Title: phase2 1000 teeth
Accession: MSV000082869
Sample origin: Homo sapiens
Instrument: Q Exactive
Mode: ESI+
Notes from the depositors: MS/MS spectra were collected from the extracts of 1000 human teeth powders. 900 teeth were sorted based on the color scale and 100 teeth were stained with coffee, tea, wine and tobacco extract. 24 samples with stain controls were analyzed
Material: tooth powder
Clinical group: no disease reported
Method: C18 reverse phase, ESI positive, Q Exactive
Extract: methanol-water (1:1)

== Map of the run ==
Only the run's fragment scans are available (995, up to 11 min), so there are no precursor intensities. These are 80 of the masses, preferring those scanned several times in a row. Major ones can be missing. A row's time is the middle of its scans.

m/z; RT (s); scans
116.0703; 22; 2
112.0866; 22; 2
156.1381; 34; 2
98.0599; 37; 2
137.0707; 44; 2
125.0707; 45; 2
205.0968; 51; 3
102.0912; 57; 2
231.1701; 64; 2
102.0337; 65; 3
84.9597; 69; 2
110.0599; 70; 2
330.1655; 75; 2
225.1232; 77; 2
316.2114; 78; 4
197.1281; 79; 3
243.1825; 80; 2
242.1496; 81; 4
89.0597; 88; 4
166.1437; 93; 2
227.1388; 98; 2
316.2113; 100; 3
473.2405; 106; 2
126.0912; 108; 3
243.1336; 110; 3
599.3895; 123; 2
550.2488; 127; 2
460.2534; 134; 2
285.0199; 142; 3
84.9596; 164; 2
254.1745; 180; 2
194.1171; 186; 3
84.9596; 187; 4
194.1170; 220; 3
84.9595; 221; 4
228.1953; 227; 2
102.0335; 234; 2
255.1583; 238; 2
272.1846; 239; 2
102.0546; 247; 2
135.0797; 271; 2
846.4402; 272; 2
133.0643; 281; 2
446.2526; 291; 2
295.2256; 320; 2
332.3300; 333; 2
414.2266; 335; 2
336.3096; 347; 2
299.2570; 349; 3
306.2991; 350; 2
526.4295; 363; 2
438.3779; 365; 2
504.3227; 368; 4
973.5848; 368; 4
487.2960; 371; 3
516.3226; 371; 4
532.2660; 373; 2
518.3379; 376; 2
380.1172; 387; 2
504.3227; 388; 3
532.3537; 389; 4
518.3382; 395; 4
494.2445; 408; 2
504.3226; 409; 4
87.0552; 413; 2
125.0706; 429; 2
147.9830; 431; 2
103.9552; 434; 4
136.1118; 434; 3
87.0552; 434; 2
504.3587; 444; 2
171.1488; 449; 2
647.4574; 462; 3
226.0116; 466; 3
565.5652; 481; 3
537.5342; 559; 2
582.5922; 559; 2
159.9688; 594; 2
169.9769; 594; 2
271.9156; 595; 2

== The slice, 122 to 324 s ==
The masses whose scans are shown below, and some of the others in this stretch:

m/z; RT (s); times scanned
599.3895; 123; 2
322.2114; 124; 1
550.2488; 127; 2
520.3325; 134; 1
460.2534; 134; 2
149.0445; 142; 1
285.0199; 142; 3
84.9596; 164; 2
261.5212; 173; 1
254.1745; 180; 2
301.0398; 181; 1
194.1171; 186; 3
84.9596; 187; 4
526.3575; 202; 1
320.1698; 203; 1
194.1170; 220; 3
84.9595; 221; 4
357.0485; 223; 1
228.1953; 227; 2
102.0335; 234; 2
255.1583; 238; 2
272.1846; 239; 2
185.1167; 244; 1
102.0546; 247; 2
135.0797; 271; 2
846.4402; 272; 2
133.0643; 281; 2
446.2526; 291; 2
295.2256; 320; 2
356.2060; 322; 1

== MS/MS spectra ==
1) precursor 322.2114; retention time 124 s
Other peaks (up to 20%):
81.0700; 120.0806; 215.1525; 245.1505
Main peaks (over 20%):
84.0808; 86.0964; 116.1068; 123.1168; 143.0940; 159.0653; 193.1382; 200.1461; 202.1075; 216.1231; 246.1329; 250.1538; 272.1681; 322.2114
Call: By mass alone: 123.1168 C9H15+, 120.0806 C8H10N+, 116.1068 C6H14NO+, 86.0964 C5H12N+, 84.0808 C5H10N+, 81.0700 C6H9+. Possible markers: 120.0806 (phenylalanine immonium), 86.0964 (leucine or isoleucine immonium), 84.0808 (lysine or pipecolate immonium).

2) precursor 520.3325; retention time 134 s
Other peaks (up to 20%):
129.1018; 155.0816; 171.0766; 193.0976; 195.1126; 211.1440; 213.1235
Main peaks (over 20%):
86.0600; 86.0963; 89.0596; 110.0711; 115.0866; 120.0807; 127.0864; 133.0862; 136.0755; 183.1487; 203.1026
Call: Composition C22H50NO12+; not identified further. This scan alone may not settle the call. Estimated probability 0.91.
Peaks:
89.0596 C4H9O2+
133.0862 C6H13O3+

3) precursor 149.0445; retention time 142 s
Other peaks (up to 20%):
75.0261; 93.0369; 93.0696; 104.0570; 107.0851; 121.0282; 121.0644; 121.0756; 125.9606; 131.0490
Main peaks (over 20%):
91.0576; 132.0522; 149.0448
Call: No confident match or formula.

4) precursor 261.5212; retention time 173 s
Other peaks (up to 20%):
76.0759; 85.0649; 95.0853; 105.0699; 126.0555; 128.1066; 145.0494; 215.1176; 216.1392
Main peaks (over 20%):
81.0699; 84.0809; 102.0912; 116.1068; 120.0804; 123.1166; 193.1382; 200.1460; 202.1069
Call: Not annotated.

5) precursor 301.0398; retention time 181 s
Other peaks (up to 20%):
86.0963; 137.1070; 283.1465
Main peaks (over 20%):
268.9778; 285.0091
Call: Likely siloxane background ion. Estimated probability 0.95.

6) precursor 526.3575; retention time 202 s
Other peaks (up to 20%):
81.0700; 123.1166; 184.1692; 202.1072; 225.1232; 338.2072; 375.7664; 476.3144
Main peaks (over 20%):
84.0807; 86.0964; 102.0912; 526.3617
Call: By mass alone: 123.1166 C9H15+, 102.0912 C5H12NO+, 86.0964 C5H12N+, 84.0807 C5H10N+, 81.0700 C6H9+. Possible markers: 86.0964 (leucine or isoleucine immonium), 84.0807 (lysine or pipecolate immonium).

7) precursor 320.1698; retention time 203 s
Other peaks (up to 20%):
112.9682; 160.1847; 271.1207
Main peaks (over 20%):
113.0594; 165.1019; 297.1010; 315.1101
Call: Composition C14H26NO7+; not identified further. This scan alone may not settle the call. Much of the strong signal is not assigned to this ion.

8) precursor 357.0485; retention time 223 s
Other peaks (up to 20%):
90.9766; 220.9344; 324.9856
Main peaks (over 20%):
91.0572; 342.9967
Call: Formula candidates: C12H13N4O7S+, score 0.08.

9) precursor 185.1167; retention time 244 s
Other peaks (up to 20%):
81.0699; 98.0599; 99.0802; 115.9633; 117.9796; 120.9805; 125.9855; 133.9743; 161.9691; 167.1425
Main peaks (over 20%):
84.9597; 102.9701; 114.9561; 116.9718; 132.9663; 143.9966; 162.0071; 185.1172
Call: Best ion formula, uncertain: C10H17O3+. Much of the strong signal is not assigned to this ion.

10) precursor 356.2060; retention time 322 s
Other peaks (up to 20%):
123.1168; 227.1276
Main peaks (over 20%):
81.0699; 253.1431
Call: Tentatively Trimethylolpropane trimethacrylate, C=C(C)C(=O)OCC(CC)(COC(=O)C(=C)C)COC(=O)C(=C)C (C18H26O6, [M+NH4]+). Estimated probability 0.69.
Peaks:
81.0699 C6H9+
123.1168 C9H15+
227.1276 C12H19O4+
253.1431 C14H21O4+
Possible structures for C18H26O6 [M+NH4]+ (probability):
Trimethylolpropane trimethacrylate, C=C(C)C(=O)OCC(CC)(COC(=O)C(=C)C)COC(=O)C(=C)C (0.69)
2,2-bis[[(E)-but-2-enoyl]oxymethyl]butyl (E)-but-2-enoate, CC=CC(=O)OCC(CC)(COC(=O)C=CC)COC(=O)C=CC (0.15)
C=C(C)C(=O)OCCC(CCOC(=O)C(=C)C)COC(=O)C(=C)C (0.06)
other (0.10)

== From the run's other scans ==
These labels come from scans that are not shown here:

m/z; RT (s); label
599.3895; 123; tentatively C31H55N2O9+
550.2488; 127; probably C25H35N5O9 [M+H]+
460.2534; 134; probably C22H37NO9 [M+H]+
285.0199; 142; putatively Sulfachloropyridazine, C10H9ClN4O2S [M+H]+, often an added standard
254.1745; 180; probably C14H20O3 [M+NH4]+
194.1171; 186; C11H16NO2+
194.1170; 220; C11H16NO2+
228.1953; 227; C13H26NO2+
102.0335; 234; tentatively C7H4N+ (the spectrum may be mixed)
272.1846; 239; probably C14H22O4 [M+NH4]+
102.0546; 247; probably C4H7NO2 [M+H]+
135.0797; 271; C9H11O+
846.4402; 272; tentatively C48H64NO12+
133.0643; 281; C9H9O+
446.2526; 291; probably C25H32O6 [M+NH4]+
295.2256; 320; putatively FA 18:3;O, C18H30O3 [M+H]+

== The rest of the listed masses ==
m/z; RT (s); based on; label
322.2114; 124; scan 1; not assigned
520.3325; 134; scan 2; probably C22H50NO12+
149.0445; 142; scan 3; not assigned
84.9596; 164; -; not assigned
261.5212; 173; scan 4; not assigned
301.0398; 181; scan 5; probably a siloxane background ion
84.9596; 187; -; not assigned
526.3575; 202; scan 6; not assigned
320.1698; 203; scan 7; probably C14H26NO7+ (the spectrum may be mixed)
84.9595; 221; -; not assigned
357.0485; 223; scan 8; not assigned
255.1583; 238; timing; probably [M+H]+ of the molecule that gives 272.1846 (C14H22O4)
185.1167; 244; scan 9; tentatively C10H17O3+ (the spectrum may be mixed)
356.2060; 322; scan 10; tentatively Trimethylolpropane trimethacrylate, C18H26O6 [M+NH4]+, usually a lab contaminant

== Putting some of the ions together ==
- At 239 s, 2 masses probably come from one molecule, C14H22O4: 272.1846 [M+NH4]+ and 255.1583 [M+H]+.